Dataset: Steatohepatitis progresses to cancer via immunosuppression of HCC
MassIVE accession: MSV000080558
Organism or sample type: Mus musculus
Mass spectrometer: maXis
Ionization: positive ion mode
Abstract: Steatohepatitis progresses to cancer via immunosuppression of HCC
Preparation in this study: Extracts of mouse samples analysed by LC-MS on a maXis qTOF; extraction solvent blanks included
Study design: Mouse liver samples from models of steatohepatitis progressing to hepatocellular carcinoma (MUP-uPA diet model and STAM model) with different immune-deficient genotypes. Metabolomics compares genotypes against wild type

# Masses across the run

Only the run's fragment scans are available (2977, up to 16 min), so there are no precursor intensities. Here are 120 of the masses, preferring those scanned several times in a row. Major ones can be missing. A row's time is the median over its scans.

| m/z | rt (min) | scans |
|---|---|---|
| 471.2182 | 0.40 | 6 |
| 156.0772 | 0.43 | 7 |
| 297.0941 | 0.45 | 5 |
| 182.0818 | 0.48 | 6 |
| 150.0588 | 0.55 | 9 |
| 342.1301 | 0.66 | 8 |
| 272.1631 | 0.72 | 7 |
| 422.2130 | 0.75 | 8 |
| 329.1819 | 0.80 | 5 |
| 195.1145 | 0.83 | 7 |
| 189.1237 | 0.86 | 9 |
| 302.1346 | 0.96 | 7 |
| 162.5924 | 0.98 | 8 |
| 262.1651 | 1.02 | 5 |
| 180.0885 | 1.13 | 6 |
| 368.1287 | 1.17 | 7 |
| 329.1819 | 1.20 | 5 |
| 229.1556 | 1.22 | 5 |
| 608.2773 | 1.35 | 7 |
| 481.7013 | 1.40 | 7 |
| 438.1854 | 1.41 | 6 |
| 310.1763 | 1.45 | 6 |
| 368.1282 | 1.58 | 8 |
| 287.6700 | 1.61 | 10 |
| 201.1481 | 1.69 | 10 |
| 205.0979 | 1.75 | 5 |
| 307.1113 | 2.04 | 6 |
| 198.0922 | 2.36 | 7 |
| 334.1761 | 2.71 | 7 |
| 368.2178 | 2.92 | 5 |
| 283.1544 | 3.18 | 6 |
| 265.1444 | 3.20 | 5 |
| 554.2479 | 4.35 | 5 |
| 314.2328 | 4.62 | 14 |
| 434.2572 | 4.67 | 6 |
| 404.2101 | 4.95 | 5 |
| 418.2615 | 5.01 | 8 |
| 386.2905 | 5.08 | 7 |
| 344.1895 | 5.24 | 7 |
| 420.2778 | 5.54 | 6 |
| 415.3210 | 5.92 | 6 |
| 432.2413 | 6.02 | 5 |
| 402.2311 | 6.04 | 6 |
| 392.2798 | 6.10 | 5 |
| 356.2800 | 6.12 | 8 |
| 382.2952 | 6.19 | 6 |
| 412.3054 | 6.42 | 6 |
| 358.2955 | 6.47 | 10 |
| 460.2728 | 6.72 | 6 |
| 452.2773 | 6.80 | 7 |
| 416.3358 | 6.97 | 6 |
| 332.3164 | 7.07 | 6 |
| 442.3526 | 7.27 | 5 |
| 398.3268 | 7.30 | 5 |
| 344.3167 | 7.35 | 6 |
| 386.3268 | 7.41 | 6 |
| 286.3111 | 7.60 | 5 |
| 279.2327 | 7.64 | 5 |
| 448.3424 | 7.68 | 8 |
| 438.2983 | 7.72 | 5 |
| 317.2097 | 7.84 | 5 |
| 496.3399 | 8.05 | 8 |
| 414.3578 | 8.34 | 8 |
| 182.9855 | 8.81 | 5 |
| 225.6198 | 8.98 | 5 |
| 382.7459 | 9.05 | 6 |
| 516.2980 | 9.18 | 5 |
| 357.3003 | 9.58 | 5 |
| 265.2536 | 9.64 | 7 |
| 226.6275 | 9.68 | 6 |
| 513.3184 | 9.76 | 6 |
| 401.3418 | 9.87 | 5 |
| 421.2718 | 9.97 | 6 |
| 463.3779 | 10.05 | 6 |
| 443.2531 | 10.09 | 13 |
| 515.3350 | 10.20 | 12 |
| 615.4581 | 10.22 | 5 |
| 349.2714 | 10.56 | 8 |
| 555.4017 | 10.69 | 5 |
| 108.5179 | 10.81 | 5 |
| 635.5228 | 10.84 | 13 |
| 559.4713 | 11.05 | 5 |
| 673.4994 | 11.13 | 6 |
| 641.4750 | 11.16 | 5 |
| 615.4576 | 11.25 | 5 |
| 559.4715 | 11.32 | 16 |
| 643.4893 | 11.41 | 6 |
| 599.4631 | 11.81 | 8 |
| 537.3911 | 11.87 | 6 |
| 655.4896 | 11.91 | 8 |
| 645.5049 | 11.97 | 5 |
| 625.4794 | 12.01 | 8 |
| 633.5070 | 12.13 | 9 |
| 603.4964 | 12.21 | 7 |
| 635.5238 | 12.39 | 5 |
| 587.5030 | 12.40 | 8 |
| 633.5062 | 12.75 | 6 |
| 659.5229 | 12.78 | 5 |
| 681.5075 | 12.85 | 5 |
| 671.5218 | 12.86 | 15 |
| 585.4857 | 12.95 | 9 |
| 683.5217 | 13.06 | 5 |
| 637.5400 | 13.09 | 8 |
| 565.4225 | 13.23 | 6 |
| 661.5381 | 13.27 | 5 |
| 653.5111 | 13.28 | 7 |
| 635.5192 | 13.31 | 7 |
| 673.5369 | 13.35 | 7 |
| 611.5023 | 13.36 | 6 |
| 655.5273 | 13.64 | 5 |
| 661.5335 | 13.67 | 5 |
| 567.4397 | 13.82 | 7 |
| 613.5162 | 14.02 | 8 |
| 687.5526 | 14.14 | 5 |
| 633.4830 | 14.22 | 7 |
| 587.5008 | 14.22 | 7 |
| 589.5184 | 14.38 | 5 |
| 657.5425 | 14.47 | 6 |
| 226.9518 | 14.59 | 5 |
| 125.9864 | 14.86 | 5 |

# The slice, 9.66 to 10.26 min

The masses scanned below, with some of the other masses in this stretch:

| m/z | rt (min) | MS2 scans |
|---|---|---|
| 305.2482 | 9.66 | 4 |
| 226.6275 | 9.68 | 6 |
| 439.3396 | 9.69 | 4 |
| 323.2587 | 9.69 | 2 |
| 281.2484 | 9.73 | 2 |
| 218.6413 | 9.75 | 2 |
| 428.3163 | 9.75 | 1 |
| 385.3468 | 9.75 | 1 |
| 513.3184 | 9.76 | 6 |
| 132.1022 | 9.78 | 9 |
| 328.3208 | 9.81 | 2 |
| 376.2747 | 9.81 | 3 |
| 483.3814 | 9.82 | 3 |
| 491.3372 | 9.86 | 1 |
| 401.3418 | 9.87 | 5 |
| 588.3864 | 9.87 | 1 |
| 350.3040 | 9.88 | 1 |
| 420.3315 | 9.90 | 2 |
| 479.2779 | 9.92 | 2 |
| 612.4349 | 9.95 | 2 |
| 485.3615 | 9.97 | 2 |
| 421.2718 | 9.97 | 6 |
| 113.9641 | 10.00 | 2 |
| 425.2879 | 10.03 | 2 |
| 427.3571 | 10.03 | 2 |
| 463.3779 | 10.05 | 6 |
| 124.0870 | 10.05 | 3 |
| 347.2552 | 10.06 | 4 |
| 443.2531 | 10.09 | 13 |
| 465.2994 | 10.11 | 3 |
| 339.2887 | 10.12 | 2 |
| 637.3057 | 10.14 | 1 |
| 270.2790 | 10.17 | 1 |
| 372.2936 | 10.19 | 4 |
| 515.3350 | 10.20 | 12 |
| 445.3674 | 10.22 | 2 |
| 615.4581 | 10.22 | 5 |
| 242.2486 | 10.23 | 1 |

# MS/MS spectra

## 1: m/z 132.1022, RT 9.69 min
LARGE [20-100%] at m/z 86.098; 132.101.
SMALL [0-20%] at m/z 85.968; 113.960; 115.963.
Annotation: [M+H]+ of C6H13NO2; a weak lead is Leucine, CC(C)CC(N)C(=O)O or something close to it.
Peaks:
  86.098 = C5H12N+ (CH2O2 lost)
  132.101 = precursor

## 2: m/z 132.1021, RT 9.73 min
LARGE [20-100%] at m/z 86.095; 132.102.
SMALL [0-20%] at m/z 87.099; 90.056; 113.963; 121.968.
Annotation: [M+H]+ of C6H13NO2; a weak lead is Leucine, CC(C)CC(N)C(=O)O or something close to it. Likely class: Carboxylic acids and derivatives.
Peaks:
  86.095 = C5H12N+ (CH2O2 lost)
  90.056 = C3H8NO2+ (C3H6 lost)
  132.102 = precursor

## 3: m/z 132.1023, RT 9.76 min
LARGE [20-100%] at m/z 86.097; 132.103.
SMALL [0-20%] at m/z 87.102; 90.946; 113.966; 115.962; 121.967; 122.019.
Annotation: [M+H]+ of C6H13NO2; a weak lead is Leucine, CC(C)CC(N)C(=O)O or something close to it.
Peaks:
  86.097 = C5H12N+ (CH2O2 lost)
  132.103 = precursor

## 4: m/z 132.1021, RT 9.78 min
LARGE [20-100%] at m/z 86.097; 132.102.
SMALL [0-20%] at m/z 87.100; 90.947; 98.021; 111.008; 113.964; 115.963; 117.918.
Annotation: C6H14NO2+; most likely C6H13NO2 as [M+H]+. No structure assigned. This scan alone may not settle the call.
Possible structures for C6H13NO2 [M+H]+ (probability):
  Leucine, CC(C)CC(N)C(=O)O: 0.28
  none of these: 0.72
Peaks:
  86.097 = C5H12N+ (CH2O2 lost)
  132.102 = precursor

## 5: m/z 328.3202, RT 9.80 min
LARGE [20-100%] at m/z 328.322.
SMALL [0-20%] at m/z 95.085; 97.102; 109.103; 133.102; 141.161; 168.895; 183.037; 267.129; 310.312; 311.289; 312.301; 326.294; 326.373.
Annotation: Composition C20H42NO2+; not identified further.

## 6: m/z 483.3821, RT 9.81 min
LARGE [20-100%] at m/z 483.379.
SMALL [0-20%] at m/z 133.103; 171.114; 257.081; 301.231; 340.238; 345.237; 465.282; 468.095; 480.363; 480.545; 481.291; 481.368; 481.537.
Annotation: Tentative composition C30H52NaO3+. This scan alone may not settle the call.

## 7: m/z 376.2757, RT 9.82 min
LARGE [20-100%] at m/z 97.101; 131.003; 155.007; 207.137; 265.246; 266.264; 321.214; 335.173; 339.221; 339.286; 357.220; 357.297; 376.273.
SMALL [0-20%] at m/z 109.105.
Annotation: Fragments with one fitting formula: 97.101 C7H13+. No confident formula. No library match.

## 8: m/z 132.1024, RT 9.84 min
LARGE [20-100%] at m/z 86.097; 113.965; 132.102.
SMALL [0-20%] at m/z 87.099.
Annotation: [M+H]+ of C6H13NO2; a weak lead is Leucine, CC(C)CC(N)C(=O)O or something close to it. Likely class: Carboxylic acids and derivatives.
Peaks:
  86.097 = C5H12N+ (CH2O2 lost)
  132.102 = precursor

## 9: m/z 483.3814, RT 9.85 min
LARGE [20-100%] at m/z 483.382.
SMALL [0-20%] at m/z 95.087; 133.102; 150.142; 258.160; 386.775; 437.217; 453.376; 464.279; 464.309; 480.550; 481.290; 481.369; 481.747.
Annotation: Tentative composition C30H52NaO3+. This scan alone may not settle the call.

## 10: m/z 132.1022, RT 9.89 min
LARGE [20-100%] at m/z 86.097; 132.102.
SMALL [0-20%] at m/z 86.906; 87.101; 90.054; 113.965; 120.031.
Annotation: [M+H]+ of C6H13NO2; a weak lead is Leucine, CC(C)CC(N)C(=O)O or something close to it. Likely class: Carboxylic acids and derivatives. This scan alone may not settle the call.
Peaks:
  86.097 = C5H12N+ (CH2O2 lost)
  132.102 = precursor

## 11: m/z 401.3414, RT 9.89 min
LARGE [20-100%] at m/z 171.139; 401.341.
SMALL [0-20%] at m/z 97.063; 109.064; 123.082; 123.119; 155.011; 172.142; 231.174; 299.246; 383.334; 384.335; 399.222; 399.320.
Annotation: C27H45O2+; most likely C27H44O2 as [M+H]+. No structure assigned. Likely class: Steroids and steroid derivatives.
Possible structures for C27H44O2 [M+H]+ (probability):
  alfacalcidol, C=C1C(=CC=C2CCCC3(C)C2CCC3C(C)CCCC(C)C)CC(O)CC1O: 0.32
  CC(C)CC(O)CC(C)C1CCC2C3CCC4=CC(=O)CCC4(C)C3CCC12C: 0.04
  CC(C)CCCC(C)C1CCC2C3CC(O)C4=CC(=O)CCC4(C)C3CCC12C: 0.04
  3-oxocholest-4-en-26-ol, CC(CO)CCCC(C)C1CCC2C3CCC4=CC(=O)CCC4(C)C3CCC12C: 0.04
  7-alpha-hydroxy-4-cholesten-3-one, CC(C)CCCC(C)C1CCC2C3C(O)CC4=CC(=O)CCC4(C)C3CCC12C: 0.04
  none of these: 0.52
Peaks:
  109.064 = C7H9O+
  171.139 = C10H19O2+
  231.174 = C16H23O+
  383.334 = C27H43O+ (H2O lost)
  401.341 = precursor

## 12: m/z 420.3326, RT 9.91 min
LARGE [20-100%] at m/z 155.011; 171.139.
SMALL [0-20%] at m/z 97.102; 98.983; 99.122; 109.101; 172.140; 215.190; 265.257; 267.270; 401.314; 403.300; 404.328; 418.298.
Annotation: Tentative composition C22H46NO6+. This scan alone may not settle the call.
Peaks:
  97.102 = C7H13+
  171.139 = C10H19O2+
  267.270 = C18H35O+

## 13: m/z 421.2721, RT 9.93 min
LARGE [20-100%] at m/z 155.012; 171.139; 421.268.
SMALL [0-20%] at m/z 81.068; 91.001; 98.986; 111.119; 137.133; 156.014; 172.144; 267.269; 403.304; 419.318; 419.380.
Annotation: C21H42O6P+; most likely C21H41O6P as [M+H]+. No structure assigned. This scan alone may not settle the call.
Peaks:
  137.133 = C10H17+
  155.012 = C3H8O5P+
  171.139 = C10H19O2+
  267.269 = C18H35O+
  421.268 = precursor

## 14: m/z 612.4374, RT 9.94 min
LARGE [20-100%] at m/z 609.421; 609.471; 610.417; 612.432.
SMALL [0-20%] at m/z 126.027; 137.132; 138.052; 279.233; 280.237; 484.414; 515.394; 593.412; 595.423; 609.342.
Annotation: Fragments with one fitting formula: 137.132 C10H17+. No confident formula. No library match.

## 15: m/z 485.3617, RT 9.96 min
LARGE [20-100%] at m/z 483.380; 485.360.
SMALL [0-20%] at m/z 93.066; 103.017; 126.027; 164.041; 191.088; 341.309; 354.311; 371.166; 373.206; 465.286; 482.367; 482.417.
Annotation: Composition C29H50NaO4+; not identified further. This ion alone may not settle the call.

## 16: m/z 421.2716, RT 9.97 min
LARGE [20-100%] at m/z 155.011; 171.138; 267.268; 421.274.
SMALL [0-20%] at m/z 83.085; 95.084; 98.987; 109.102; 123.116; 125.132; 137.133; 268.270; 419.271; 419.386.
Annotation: Tentative composition C21H42O6P+.
Possible structures for C21H41O6P [M+H]+ (probability):
  CPA(18:0/0:0), CCCCCCCCCCCCCCCCCC(=O)OCC1COP(=O)(O)O1: 0.20
  CCCCCCCC=CCCCCCCCCC1OCC(COP(=O)(O)O)O1: 0.06
  none of these: 0.74
Peaks:
  83.085 = C6H11+
  109.102 = C8H13+
  137.133 = C10H17+
  155.011 = C3H8O5P+
  171.138 = C10H19O2+
  267.268 = C18H35O+

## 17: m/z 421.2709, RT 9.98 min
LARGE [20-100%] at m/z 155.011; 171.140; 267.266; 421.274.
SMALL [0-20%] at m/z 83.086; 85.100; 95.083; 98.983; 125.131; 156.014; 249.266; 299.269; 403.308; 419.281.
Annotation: C21H42O6P+; most likely C21H41O6P as [M+H]+. No structure assigned. This scan alone may not settle the call.
Peaks:
  83.086 = C6H11+
  98.983 = H4O4P+
  155.011 = C3H8O5P+
  421.274 = precursor

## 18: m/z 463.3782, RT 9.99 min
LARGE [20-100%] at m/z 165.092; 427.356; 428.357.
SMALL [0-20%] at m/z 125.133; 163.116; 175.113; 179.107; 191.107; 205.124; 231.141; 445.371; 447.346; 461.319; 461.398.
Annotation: [M+H]+ of C29H50O4; a weak lead is Cc1c(C)c2c(c(C)c1O)CCC(C)(CCCC(C)CCCC(C)(O)CCCC(C)(C)O)O2 or something close to it.
Possible structures for C29H50O4 [M+H]+ (probability):
  Cc1c(C)c2c(c(C)c1O)CCC(C)(CCCC(C)CCCC(C)(O)CCCC(C)(C)O)O2: 0.37
  CC1=C(C)C(=O)C(CCC(C)(O)CCCC(C)CCCC(C)CCCC(C)(C)O)=C(C)C1=O: 0.10
  Cc1c(C)c2c(c(C)c1O)CCC(C)(CCCC(C)CC(O)CC(C)CCCC(C)(C)O)O2: 0.09
  Cc1c(C)c2c(c(C)c1O)CC(O)C(C)(CCCC(C)CCCC(C)CCCC(C)CO)O2 (in silico): 0.04
  none of these: 0.40
Peaks:
  125.133 = C9H17+
  165.092 = C10H13O2+
  175.113 = C12H15O+
  179.107 = C11H15O2+
  191.107 = C12H15O2+
  427.356 = C29H47O2+ (2 H2O lost)
  445.371 = C29H49O3+ (H2O lost)
  447.346 = C28H47O4+ (CH4 lost)

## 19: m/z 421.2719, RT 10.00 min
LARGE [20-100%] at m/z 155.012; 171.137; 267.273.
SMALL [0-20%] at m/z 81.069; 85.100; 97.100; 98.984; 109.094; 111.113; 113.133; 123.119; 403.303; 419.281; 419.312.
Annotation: Tentative composition C21H42O6P+.
Possible structures for C21H41O6P [M+H]+ (probability):
  CPA(18:0/0:0), CCCCCCCCCCCCCCCCCC(=O)OCC1COP(=O)(O)O1: 0.21
  CCCCCCCC=CCCCCCCCCC1OCC(COP(=O)(O)O)O1: 0.07
  CCCCCCCCC=CCCCCCCCC1OCC(COP(=O)(O)O)O1: 0.03
  none of these: 0.69
Peaks:
  85.100 = C6H13+
  98.984 = H4O4P+
  113.133 = C8H17+
  155.012 = C3H8O5P+

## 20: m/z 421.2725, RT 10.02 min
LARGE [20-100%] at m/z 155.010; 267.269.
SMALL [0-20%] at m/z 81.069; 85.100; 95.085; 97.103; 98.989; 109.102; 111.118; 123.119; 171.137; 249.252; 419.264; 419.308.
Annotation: Tentative composition C21H42O6P+.
Peaks:
  81.069 = C6H9+
  85.100 = C6H13+
  95.085 = C7H11+
  109.102 = C8H13+
  111.118 = C8H15+
  155.010 = C3H8O5P+
  171.137 = C10H19O2+
  267.269 = C18H35O+

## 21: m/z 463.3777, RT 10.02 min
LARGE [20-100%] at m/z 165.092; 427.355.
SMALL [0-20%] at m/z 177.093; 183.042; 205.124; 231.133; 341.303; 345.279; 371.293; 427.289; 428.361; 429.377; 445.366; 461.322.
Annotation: [M+H]+ of C29H50O4; a weak lead is Cc1c(C)c2c(c(C)c1O)CCC(C)(CCCC(C)CCCC(C)(O)CCCC(C)(C)O)O2 or something close to it.
Possible structures for C29H50O4 [M+H]+ (probability):
  Cc1c(C)c2c(c(C)c1O)CCC(C)(CCCC(C)CCCC(C)(O)CCCC(C)(C)O)O2: 0.37
  CC1=C(C)C(=O)C(CCC(C)(O)CCCC(C)CCCC(C)CCCC(C)(C)O)=C(C)C1=O: 0.10
  Cc1c(C)c2c(c(C)c1O)CCC(C)(CCCC(C)CC(O)CC(C)CCCC(C)(C)O)O2: 0.09
  Cc1c(C)c2c(c(C)c1O)CC(O)C(C)(CCCC(C)CCCC(C)CCCC(C)CO)O2 (in silico): 0.04
  none of these: 0.40
Peaks:
  165.092 = C10H13O2+
  205.124 = C13H17O2+
  345.279 = C23H37O2+
  427.355 = C29H47O2+ (2 H2O lost)
  445.366 = C29H49O3+ (H2O lost)

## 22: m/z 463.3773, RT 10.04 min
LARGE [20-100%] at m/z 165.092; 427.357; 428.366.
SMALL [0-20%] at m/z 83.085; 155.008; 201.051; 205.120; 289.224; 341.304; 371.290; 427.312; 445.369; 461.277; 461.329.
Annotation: [M+H]+ of C29H50O4; a weak lead is Cc1c(C)c2c(c(C)c1O)CCC(C)(CCCC(C)CCCC(C)(O)CCCC(C)(C)O)O2 or something close to it. Likely class: Prenol lipids.
Possible structures for C29H50O4 [M+H]+ (probability):
  Cc1c(C)c2c(c(C)c1O)CCC(C)(CCCC(C)CCCC(C)(O)CCCC(C)(C)O)O2: 0.37
  CC1=C(C)C(=O)C(CCC(C)(O)CCCC(C)CCCC(C)CCCC(C)(C)O)=C(C)C1=O: 0.10
  Cc1c(C)c2c(c(C)c1O)CCC(C)(CCCC(C)CC(O)CC(C)CCCC(C)(C)O)O2: 0.09
  Cc1c(C)c2c(c(C)c1O)CC(O)C(C)(CCCC(C)CCCC(C)CCCC(C)CO)O2 (in silico): 0.04
  none of these: 0.40
Peaks:
  83.085 = C6H11+
  165.092 = C10H13O2+
  341.304 = C21H41O3+
  427.357 = C29H47O2+ (2 H2O lost)
  428.366 = C29H48O2+•
  445.369 = C29H49O3+ (H2O lost)

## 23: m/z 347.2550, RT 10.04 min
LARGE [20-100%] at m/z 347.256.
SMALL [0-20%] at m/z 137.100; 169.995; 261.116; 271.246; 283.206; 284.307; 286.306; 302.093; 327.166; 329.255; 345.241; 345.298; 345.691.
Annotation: Tentative composition C20H36NaO3+. This scan alone may not settle the call.

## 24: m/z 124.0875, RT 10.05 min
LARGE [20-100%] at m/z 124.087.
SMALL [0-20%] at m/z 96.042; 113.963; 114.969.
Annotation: Tentative composition C6H10N3+. This scan alone may not settle the call.

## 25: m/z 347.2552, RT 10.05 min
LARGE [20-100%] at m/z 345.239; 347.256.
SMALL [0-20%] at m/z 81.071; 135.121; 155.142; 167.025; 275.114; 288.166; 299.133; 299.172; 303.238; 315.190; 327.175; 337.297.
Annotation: Tentative composition C20H36NaO3+. This scan alone may not settle the call.

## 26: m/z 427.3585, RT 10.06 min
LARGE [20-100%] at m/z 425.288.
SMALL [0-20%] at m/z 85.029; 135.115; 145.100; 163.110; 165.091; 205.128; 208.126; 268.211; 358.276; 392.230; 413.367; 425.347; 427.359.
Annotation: Composition C29H47O2+; not identified further. This scan alone may not settle the call. Some main peaks are unassigned, so the spectrum may be mixed.

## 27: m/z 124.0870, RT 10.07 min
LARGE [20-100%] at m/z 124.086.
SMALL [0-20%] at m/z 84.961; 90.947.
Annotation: Tentative composition C6H10N3+. This scan alone may not settle the call.

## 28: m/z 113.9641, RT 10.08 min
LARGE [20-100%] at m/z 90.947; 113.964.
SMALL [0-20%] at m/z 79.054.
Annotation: Reads as inorganic or metal-containing ion. This scan alone may not settle the call.

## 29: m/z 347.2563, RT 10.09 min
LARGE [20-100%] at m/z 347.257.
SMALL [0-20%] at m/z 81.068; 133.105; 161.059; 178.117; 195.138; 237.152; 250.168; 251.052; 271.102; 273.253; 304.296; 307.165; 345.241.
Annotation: Tentative composition C20H36NaO3+. This scan alone may not settle the call.

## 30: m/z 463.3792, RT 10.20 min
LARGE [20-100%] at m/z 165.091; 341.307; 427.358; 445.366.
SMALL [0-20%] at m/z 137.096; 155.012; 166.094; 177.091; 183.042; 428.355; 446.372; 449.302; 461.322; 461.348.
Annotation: C29H51O4+; most likely C29H50O4 as [M+H]+. No structure assigned.
Peaks:
  137.096 = C9H13O+
  165.091 = C10H13O2+
  177.091 = C11H13O2+
  341.307 = C21H41O3+
  427.358 = C29H47O2+ (2 H2O lost)
  445.366 = C29H49O3+ (H2O lost)

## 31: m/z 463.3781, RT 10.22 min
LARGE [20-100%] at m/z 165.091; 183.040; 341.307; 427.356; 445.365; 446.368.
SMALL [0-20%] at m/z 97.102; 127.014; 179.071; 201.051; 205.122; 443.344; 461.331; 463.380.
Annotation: C29H51O4+; most likely C29H50O4 as [M+H]+. No structure assigned.

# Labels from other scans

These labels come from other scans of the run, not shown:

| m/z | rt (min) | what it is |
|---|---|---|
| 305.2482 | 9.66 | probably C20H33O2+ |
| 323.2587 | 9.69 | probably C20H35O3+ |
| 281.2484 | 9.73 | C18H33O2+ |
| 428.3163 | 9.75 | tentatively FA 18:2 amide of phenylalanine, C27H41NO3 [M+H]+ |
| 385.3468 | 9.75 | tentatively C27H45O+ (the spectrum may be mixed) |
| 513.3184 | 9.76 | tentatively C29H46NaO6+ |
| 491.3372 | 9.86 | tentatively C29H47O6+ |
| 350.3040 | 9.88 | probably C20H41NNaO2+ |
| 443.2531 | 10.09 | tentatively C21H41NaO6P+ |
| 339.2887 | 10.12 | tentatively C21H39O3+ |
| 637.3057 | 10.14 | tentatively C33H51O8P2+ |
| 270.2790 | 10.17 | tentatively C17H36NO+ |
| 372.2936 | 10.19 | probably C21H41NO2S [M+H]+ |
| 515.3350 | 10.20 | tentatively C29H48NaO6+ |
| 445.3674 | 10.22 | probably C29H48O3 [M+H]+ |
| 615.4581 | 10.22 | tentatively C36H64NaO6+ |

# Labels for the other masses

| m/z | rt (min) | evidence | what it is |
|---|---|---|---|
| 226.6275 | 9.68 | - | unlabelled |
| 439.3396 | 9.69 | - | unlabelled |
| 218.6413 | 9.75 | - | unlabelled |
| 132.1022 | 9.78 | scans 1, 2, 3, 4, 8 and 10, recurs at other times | tentatively Leucine or an isomer, C6H13NO2 [M+H]+ (perhaps background, or a peak's tail) |
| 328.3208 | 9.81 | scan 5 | probably C20H42NO2+ |
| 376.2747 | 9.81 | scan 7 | unlabelled |
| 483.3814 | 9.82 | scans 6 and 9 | tentatively C30H52NaO3+ |
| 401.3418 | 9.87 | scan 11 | probably C27H44O2 [M+H]+ |
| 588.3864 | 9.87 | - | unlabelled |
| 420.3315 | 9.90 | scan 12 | tentatively C22H46NO6+ |
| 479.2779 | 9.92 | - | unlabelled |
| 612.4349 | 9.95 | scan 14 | unlabelled |
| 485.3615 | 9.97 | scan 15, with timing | probably [M+Na]+ of the molecule that gives 463.3779 (C29H50O4) |
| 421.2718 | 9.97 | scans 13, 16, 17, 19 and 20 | probably C21H41O6P [M+H]+ |
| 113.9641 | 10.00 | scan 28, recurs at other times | probably an inorganic or metal-containing ion (perhaps background, or a peak's tail) |
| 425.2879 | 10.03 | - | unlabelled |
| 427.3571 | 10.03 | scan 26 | probably C29H47O2+ (the spectrum may be mixed) |
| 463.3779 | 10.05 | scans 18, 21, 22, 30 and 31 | tentatively Cc1c(C)c2c(c(C)c1O)CCC(C)(CCCC(C)CCCC(C)(O)CCCC(C)(C)O)O2 or an isomer, C29H50O4 [M+H]+ |
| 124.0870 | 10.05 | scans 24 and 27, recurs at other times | tentatively C6H10N3+ (perhaps background, or a peak's tail) |
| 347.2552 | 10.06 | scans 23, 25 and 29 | tentatively C20H36NaO3+ |
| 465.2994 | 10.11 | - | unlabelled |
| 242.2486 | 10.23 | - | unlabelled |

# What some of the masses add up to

- At 10.05 min, 2 masses probably come from one molecule, tentatively Cc1c(C)c2c(c(C)c1O)CCC(C)(CCCC(C)CCCC(C)(O)CCCC(C)(C)O)O2 or an isomer (C29H50O4): 463.3779 [M+H]+ and 485.3615 [M+Na]+.